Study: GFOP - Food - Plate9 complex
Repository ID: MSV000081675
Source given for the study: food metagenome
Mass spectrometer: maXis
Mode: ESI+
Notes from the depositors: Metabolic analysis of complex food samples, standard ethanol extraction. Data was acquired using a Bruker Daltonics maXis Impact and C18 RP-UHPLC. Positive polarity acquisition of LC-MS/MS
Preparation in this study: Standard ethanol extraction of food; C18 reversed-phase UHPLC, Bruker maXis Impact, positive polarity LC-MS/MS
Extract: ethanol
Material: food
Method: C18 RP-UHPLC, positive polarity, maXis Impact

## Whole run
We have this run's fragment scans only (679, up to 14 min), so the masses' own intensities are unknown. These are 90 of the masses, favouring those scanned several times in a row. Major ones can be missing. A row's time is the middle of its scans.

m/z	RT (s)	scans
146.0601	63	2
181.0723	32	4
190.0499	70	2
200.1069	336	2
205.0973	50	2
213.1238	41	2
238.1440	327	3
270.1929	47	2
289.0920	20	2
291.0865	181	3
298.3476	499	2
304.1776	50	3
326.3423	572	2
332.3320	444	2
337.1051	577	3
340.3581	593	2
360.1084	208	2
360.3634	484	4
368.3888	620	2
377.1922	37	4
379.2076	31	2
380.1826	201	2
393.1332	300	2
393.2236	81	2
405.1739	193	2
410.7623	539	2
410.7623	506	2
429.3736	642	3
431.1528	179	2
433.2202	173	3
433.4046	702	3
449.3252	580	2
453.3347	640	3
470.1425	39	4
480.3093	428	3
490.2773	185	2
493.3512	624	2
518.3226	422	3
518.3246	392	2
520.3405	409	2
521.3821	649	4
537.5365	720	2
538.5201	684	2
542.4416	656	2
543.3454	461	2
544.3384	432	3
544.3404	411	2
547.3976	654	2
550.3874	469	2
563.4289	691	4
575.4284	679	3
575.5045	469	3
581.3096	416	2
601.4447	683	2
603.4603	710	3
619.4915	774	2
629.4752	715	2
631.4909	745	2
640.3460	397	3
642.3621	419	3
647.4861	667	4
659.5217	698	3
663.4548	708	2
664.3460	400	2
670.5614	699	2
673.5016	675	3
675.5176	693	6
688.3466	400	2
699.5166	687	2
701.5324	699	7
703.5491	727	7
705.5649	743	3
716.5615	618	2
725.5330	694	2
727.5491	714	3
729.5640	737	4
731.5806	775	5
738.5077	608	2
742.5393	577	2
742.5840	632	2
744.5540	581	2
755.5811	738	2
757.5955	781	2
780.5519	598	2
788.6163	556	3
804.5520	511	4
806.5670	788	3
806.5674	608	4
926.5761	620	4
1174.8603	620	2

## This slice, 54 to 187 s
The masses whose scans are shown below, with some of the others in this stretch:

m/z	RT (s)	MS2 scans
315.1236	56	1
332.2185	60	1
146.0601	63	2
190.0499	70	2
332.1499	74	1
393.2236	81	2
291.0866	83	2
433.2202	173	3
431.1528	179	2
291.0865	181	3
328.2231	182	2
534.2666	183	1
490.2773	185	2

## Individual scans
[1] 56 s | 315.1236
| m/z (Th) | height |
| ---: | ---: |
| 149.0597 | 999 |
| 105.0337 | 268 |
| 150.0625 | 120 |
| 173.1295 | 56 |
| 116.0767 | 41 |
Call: [M+H]+ of C18H18O5; probably Diethylene glycol dibenzoate, O=C(OCCOCCOC(=O)c1ccccc1)c1ccccc1 or a near isomer. Confidence 0.89.
Structure candidates for C18H18O5 [M+H]+, most likely first:
  0.42 Diethylene glycol dibenzoate, O=C(OCCOCCOC(=O)c1ccccc1)c1ccccc1
  0.58 not listed
Peaks:
  149.0597: C9H9O2+
  105.0337: C7H5O+

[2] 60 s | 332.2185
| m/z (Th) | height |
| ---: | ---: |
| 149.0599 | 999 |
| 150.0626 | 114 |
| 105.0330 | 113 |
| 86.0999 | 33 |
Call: Tentative composition C15H30N3O5+. This spectrum alone may not be enough to confirm it. Confidence 0.76.
Structure candidates for C15H29N3O5 [M+H]+, most likely first:
  0.11 Ser-Leu-Leu, CC(C)CC(NC(=O)C(CC(C)C)NC(=O)C(N)CO)C(=O)O
  0.03 Ser-Ile-Leu, CCC(C)C(NC(=O)C(N)CO)C(=O)NC(CC(C)C)C(=O)O
  0.03 Ser-Leu-Ile, CCC(C)C(NC(=O)C(CC(C)C)NC(=O)C(N)CO)C(=O)O
  0.03 Ser-Ile-Ile, CCC(C)C(NC(=O)C(NC(=O)C(N)CO)C(C)CC)C(=O)O
  0.80 not listed
Peaks:
  149.0599: C9H9O2+
  105.0330: C7H5O+

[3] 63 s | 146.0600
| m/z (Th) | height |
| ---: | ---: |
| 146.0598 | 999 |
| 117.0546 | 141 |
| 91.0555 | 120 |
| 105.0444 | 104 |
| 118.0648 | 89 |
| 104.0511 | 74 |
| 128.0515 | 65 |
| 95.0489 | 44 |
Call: Composition C9H8NO+; not identified further.

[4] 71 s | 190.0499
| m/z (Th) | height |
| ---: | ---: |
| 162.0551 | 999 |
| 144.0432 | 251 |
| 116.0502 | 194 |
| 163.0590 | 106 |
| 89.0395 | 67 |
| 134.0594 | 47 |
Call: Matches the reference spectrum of Kynurenic acid. Formula C10H7NO3, ion [M+H]+, structure O=C(O)c1cc(O)c2ccccc2n1. Ambiguous: 1-oxo-1,2-dihydroisoquinoline-3-carboxylic acid (O=C(O)c1cc2ccccc2c(=O)[nH]1) fits too.
Peaks:
  162.0551: C9H8NO2+
  134.0594: C8H8NO+
  116.0502: C8H6N+
  89.0395: C7H5+

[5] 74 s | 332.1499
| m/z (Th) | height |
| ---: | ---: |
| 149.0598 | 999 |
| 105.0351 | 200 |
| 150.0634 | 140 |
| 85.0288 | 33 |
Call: [M+NH4]+ of C18H18O5; probably Diethylene glycol dibenzoate, O=C(OCCOCCOC(=O)c1ccccc1)c1ccccc1 or a near isomer. Confidence 0.89.
Structure candidates for C18H18O5 [M+NH4]+, most likely first:
  0.49 Diethylene glycol dibenzoate, O=C(OCCOCCOC(=O)c1ccccc1)c1ccccc1
  0.51 not listed
Peaks:
  149.0598: C9H9O2+

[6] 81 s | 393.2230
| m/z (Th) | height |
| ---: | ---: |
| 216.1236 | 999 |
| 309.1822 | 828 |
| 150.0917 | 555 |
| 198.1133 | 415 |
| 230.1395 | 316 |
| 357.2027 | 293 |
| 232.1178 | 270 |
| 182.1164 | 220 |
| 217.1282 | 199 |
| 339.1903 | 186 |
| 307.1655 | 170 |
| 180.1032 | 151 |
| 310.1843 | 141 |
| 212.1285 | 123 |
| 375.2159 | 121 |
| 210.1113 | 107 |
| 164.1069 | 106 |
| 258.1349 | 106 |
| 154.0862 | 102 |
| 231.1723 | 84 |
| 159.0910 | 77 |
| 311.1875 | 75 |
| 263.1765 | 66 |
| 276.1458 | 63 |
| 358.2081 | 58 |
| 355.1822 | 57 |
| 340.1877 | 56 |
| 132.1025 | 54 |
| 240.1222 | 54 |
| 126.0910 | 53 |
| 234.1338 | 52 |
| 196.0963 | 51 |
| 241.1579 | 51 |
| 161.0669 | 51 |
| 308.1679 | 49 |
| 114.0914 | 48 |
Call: Likely formula C17H32N2O8 ([M+H]+, ion C17H33N2O8+). Confidence 0.96. Likely class: Carboxylic acids and derivatives.
Peaks:
  357.2027: C17H29N2O6+
  309.1822: C16H25N2O4+
  307.1655: C16H23N2O4+
  276.1458: C12H22NO6+
  263.1765: C15H23N2O2+
  258.1349: C12H20NO5+
  234.1338: C10H20NO5+
  232.1178: C10H18NO5+
  230.1395: C11H20NO4+
  216.1236: C10H18NO4+
  212.1285: C11H18NO3+
  198.1133: C10H16NO3+
  180.1032: C10H14NO2+
  164.1069: C10H14NO+
  154.0862: C8H12NO2+
  150.0917: C9H12NO+
  132.1025: C6H14NO2+
  126.0910: C7H12NO+
  114.0914: C6H12NO+

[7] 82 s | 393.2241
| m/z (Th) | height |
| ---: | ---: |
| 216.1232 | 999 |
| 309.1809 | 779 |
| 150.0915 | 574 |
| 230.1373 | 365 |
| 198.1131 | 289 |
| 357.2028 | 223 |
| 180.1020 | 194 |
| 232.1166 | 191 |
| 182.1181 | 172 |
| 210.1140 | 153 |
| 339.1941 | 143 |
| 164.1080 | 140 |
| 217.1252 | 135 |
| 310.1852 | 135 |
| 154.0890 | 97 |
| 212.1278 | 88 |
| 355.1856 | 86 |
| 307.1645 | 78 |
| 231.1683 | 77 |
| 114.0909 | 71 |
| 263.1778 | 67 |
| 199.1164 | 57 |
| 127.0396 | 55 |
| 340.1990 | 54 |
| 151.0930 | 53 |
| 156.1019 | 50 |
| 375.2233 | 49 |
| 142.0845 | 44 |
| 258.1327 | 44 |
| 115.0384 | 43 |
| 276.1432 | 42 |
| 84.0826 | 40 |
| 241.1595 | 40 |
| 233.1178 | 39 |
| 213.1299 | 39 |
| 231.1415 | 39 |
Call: Likely formula C17H32N2O8 ([M+H]+, ion C17H33N2O8+). Confidence 0.96. Likely class: Carboxylic acids and derivatives.
Peaks:
  357.2028: C17H29N2O6+
  309.1809: C16H25N2O4+
  216.1232: C10H18NO4+
  212.1278: C11H18NO3+
  210.1140: C11H16NO3+
  198.1131: C10H16NO3+
  182.1181: C10H16NO2+
  180.1020: C10H14NO2+
  164.1080: C10H14NO+
  156.1019: C8H14NO2+
  150.0915: C9H12NO+
  127.0396: C6H7O3+
  115.0384: C5H7O3+
  114.0909: C6H12NO+

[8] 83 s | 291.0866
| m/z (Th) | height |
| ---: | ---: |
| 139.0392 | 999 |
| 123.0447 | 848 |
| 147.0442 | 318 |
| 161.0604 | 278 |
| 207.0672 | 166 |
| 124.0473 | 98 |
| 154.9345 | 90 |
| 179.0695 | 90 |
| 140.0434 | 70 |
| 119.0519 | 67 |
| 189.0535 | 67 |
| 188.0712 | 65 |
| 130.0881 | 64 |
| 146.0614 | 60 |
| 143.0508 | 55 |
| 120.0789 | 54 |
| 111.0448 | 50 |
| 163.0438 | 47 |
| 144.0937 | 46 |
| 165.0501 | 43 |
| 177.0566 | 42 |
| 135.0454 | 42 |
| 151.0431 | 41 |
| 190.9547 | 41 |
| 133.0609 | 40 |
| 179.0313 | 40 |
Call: Putatively epicatechin (C15H14O6, [M+H]+): Oc1cc(O)c2c(c1)OC(c1ccc(O)c(O)c1)C(O)C2 Alternative with the same formula: 3`,4,4`,5,7-Pentahydroxyflavan (Oc1cc(O)c2c(c1)OC(c1ccc(O)c(O)c1)CC2O).
Peaks:
  161.0604: C10H9O2+
  147.0442: C9H7O2+
  139.0392: C7H7O3+
  135.0454: C8H7O2+
  123.0447: C7H7O2+
  111.0448: C6H7O2+

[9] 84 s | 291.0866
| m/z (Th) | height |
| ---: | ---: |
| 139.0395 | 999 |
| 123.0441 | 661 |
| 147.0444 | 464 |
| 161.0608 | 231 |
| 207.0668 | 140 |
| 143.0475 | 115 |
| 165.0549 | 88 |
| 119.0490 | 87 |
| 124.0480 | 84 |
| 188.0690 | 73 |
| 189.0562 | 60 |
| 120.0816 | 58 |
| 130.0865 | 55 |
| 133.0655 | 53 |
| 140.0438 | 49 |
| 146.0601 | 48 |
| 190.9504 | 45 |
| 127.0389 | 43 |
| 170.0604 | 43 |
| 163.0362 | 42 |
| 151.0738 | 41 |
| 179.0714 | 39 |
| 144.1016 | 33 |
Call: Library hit: epicatechin; C15H14O6; [M+H]+; c1c(C2Oc3cc(O)cc(O)c3CC2O)ccc(O)c1O. The isomer 3`,4,4`,5,7-Pentahydroxyflavan (Oc1cc(O)c2c(c1)OC(c1ccc(O)c(O)c1)CC2O) fits about as well.
Peaks:
  179.0714: C10H11O3+
  165.0549: C9H9O3+
  161.0608: C10H9O2+
  147.0444: C9H7O2+
  139.0395: C7H7O3+
  133.0655: C9H9O+
  127.0389: C6H7O3+
  123.0441: C7H7O2+
  119.0490: C8H7O+

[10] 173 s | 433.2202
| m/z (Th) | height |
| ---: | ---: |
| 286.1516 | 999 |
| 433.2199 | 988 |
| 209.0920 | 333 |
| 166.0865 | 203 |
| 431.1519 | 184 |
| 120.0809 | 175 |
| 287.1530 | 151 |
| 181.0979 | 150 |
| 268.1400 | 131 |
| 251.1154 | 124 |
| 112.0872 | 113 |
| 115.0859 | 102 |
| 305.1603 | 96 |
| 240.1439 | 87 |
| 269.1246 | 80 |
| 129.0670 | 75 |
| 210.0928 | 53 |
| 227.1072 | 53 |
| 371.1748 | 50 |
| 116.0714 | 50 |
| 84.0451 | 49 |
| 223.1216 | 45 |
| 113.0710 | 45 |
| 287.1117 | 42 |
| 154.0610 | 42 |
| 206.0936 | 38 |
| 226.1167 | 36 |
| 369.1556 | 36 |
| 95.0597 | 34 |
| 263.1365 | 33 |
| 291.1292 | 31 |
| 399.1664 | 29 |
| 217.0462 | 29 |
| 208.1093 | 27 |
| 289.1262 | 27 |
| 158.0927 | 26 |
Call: Likely formula C20H28N6O5 ([M+H]+, ion C20H29N6O5+). Confidence 0.96. Likely class: Polypeptides.
Structure candidates, most likely first:
  0.14 N=C(N)NCCCC(NC(=O)C1CCC(=O)N1)C(=O)NC(Cc1ccccc1)C(=O)O as [M+H]+ (in silico)
  0.04 Glu-Arg-Phe, NC(N)=NCCCC(NC(=O)C(N)CCC(=O)O)C(=O)NC(Cc1ccccc1)C(=O)O as [M+H-H2O]+
  0.82 not listed
Peaks:
  433.2199: C20H29N6O5+ (precursor)
  287.1117: C9H15N6O5+
  286.1516: C11H20N5O4+
  269.1246: C11H17N4O4+
  268.1400: C11H18N5O3+
  251.1154: C11H15N4O3+
  227.1072: C15H15O2+
  209.0920: C10H13N2O3+
  181.0979: C9H13N2O2+
  166.0865: C9H12NO2+
  154.0610: C6H8N3O2+
  129.0670: C5H9N2O2+
  120.0809: C8H10N+
  116.0714: C5H10NO2+
  113.0710: C5H9N2O+
  112.0872: C5H10N3+
  84.0451: C4H6NO+

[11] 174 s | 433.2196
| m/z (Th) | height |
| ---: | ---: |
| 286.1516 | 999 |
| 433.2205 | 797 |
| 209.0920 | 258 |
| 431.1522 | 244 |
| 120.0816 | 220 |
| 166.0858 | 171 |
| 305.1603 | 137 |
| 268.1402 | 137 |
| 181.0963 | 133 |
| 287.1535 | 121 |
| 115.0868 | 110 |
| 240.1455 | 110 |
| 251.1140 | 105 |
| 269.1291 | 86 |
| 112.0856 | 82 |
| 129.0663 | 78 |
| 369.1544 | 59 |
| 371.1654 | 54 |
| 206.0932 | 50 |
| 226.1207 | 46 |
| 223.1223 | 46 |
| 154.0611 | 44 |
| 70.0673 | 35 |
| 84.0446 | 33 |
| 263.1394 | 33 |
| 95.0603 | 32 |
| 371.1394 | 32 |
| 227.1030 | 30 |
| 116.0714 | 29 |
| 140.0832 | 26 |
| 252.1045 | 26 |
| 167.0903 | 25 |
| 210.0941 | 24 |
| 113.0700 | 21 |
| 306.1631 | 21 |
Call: Likely formula C20H28N6O5 ([M+H]+, ion C20H29N6O5+). Confidence 0.96.
Structure candidates, most likely first:
  0.14 N=C(N)NCCCC(NC(=O)C1CCC(=O)N1)C(=O)NC(Cc1ccccc1)C(=O)O as [M+H]+ (in silico)
  0.04 Glu-Arg-Phe, NC(N)=NCCCC(NC(=O)C(N)CCC(=O)O)C(=O)NC(Cc1ccccc1)C(=O)O as [M+H-H2O]+
  0.82 not listed
Peaks:
  433.2205: C20H29N6O5+ (precursor)
  286.1516: C11H20N5O4+
  269.1291: C16H17N2O2+
  268.1402: C11H18N5O3+
  251.1140: C11H15N4O3+
  240.1455: C10H18N5O2+
  209.0920: C10H13N2O3+
  206.0932: C10H12N3O2+
  181.0963: C7H11N5O+•
  166.0858: C9H12NO2+
  154.0611: C6H8N3O2+
  129.0663: C5H9N2O2+
  120.0816: C8H10N+
  115.0868: C5H11N2O+

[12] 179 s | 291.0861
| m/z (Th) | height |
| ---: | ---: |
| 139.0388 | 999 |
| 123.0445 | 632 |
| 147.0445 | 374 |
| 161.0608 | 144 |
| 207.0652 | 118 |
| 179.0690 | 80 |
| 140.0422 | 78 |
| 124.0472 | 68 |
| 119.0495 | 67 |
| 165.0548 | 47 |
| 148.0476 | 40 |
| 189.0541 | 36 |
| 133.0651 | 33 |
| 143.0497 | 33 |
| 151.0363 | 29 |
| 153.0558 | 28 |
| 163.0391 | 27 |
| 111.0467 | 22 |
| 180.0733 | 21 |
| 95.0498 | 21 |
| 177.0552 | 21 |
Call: Neutral formula C15H14O6 ([M+H]+); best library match epicatechin, SMILES Oc1cc(O)c2c(c1)OC(c1ccc(O)c(O)c1)C(O)C2. The isomer 3`,4,4`,5,7-Pentahydroxyflavan (Oc1cc(O)c2c(c1)OC(c1ccc(O)c(O)c1)CC2O) fits about as well.
Peaks:
  207.0652: C11H11O4+
  177.0552: C10H9O3+
  165.0548: C9H9O3+
  163.0391: C9H7O3+
  161.0608: C10H9O2+
  153.0558: C8H9O3+
  147.0445: C9H7O2+
  143.0497: C10H7O+
  139.0388: C7H7O3+
  133.0651: C9H9O+
  123.0445: C7H7O2+
  119.0495: C8H7O+

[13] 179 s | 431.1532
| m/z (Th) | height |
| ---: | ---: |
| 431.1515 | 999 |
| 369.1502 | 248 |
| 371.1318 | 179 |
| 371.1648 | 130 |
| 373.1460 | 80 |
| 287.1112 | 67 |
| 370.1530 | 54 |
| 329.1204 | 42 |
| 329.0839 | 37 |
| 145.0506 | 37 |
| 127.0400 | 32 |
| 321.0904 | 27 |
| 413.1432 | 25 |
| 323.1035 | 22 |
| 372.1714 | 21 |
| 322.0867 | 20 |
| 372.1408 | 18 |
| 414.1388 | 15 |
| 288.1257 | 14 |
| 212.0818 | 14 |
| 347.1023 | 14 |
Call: Composition C17H28NaO11+; not identified further. A better scan would help confirm this.

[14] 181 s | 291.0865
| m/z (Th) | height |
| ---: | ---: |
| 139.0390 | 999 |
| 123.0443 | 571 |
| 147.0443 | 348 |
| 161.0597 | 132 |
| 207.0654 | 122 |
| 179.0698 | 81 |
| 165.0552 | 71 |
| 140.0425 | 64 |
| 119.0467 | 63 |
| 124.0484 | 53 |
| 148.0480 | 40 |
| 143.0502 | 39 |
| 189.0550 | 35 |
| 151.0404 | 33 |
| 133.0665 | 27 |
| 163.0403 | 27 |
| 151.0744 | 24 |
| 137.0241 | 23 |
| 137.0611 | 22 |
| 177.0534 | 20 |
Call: [M+H]+, C15H14O6, c12cc(O)cc(O)c1CC(O)C(c1ccc(O)c(O)c1)O2, epicatechin [level 2] Alternative with the same formula: 3`,4,4`,5,7-Pentahydroxyflavan (Oc1cc(O)c2c(c1)OC(c1ccc(O)c(O)c1)CC2O).
Peaks:
  207.0654: C11H11O4+
  189.0550: C11H9O3+
  179.0698: C10H11O3+
  165.0552: C9H9O3+
  163.0403: C9H7O3+
  161.0597: C10H9O2+
  147.0443: C9H7O2+
  143.0502: C10H7O+
  139.0390: C7H7O3+
  137.0241: C7H5O3+
  123.0443: C7H7O2+

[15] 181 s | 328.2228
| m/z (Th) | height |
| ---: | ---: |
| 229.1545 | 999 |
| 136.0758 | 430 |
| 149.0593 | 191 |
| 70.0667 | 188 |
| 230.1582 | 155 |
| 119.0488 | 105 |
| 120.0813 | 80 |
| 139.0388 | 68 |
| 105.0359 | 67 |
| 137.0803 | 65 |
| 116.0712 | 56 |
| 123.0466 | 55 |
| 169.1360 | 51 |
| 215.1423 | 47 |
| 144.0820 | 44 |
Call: Likely formula C16H29N3O4 ([M+H]+, ion C16H30N3O4+). Confidence 0.94.
Structure candidates for C16H29N3O4 [M+H]+, most likely first:
  0.31 Diprotin B, CC(C)CC(NC(=O)C1CCCN1C(=O)C(N)C(C)C)C(=O)O
  0.10 CCC(C)C(NC(=O)C1CCCN1C(=O)C(N)C(C)C)C(=O)O
  0.59 not listed
Peaks:
  229.1545: C11H21N2O3+
  149.0593: C9H9O2+
  144.0820: C10H10N+
  139.0388: C7H7O3+
  136.0758: C8H10NO+
  120.0813: C8H10N+
  119.0488: C8H7O+
  116.0712: C5H10NO2+

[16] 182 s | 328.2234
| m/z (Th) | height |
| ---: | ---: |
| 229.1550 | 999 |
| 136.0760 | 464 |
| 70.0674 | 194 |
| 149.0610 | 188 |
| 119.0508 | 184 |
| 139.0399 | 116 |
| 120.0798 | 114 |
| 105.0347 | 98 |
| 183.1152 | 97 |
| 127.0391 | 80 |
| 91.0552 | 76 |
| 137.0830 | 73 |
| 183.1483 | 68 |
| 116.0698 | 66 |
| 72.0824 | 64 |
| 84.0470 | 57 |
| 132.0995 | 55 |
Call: Likely formula C16H29N3O4 ([M+H]+, ion C16H30N3O4+). A better scan would help confirm this. Confidence 0.86.
Peaks:
  229.1550: C11H21N2O3+
  149.0610: C9H9O2+
  139.0399: C7H7O3+
  136.0760: C8H10NO+
  127.0391: C6H7O3+
  105.0347: C7H5O+
  91.0552: C7H7+

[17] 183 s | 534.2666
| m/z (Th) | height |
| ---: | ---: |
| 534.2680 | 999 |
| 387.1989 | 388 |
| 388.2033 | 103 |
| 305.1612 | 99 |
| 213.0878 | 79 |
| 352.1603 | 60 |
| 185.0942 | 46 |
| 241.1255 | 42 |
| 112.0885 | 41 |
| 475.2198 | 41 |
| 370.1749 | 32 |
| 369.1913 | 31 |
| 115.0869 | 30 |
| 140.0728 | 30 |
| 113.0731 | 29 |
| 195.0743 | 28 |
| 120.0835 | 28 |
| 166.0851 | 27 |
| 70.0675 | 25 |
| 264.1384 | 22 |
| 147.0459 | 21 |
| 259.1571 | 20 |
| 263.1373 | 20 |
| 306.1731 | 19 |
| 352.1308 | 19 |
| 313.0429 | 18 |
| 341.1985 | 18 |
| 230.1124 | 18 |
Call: Likely formula C24H35N7O7 ([M+H]+, ion C24H36N7O7+). Confidence 0.90.
Structure candidates for C24H35N7O7 [M+H]+, most likely first:
  0.17 CC(O)C(NC(=O)C1CCC(=O)N1)C(=O)NC(CCCNC(=N)N)C(=O)NC(Cc1ccccc1)C(=O)O (in silico)
  0.83 not listed
Peaks:
  534.2680: C24H36N7O7+ (precursor)
  475.2198: C23H31N4O7+
  387.1989: C15H27N6O6+
  369.1913: C19H29O7+
  341.1985: C19H25N4O2+
  306.1731: C18H20N5+
  264.1384: C18H18NO+
  213.0878: C9H13N2O4+
  115.0869: C5H11N2O+

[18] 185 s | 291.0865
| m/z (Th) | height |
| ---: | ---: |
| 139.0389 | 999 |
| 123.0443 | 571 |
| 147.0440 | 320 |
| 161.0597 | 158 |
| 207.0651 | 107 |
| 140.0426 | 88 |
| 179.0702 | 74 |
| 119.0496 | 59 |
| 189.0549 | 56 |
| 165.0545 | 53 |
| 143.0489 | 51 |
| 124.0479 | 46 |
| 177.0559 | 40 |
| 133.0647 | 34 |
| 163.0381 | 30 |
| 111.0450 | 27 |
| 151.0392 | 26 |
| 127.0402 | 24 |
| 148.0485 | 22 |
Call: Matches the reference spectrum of epicatechin. Formula C15H14O6, ion [M+H]+, structure Oc1cc(O)c2c(c1)OC(c1ccc(O)c(O)c1)C(O)C2. Alternative with the same formula: 3`,4,4`,5,7-Pentahydroxyflavan (Oc1cc(O)c2c(c1)OC(c1ccc(O)c(O)c1)CC2O).
Peaks:
  207.0651: C11H11O4+
  189.0549: C11H9O3+
  179.0702: C10H11O3+
  177.0559: C10H9O3+
  165.0545: C9H9O3+
  161.0597: C10H9O2+
  151.0392: C8H7O3+
  147.0440: C9H7O2+
  143.0489: C10H7O+
  139.0389: C7H7O3+
  133.0647: C9H9O+
  127.0402: C6H7O3+
  123.0443: C7H7O2+
  119.0496: C8H7O+
  111.0450: C6H7O2+

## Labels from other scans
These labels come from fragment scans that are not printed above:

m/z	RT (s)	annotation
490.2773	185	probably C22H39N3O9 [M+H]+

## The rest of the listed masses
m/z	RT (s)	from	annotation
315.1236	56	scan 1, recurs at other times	likely Diethylene glycol dibenzoate or an isomer, C18H18O5 [M+H]+, usually a lab contaminant (perhaps background, or a peak's tail)
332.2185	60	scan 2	tentatively C15H30N3O5+
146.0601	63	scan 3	probably C9H8NO+
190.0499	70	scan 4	putatively Kynurenic acid or an isomer, C10H7NO3 [M+H]+
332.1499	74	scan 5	likely Diethylene glycol dibenzoate or an isomer, C18H18O5 [M+NH4]+, usually a lab contaminant
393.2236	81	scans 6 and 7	probably C17H32N2O8 [M+H]+
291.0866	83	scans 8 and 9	putatively epicatechin or an isomer, C15H14O6 [M+H]+
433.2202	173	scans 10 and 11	probably C20H28N6O5 [M+H]+
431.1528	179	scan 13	probably C17H28NaO11+
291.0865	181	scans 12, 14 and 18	putatively epicatechin or an isomer, C15H14O6 [M+H]+
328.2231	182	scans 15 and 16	probably C16H29N3O4 [M+H]+
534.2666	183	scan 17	probably C24H35N7O7 [M+H]+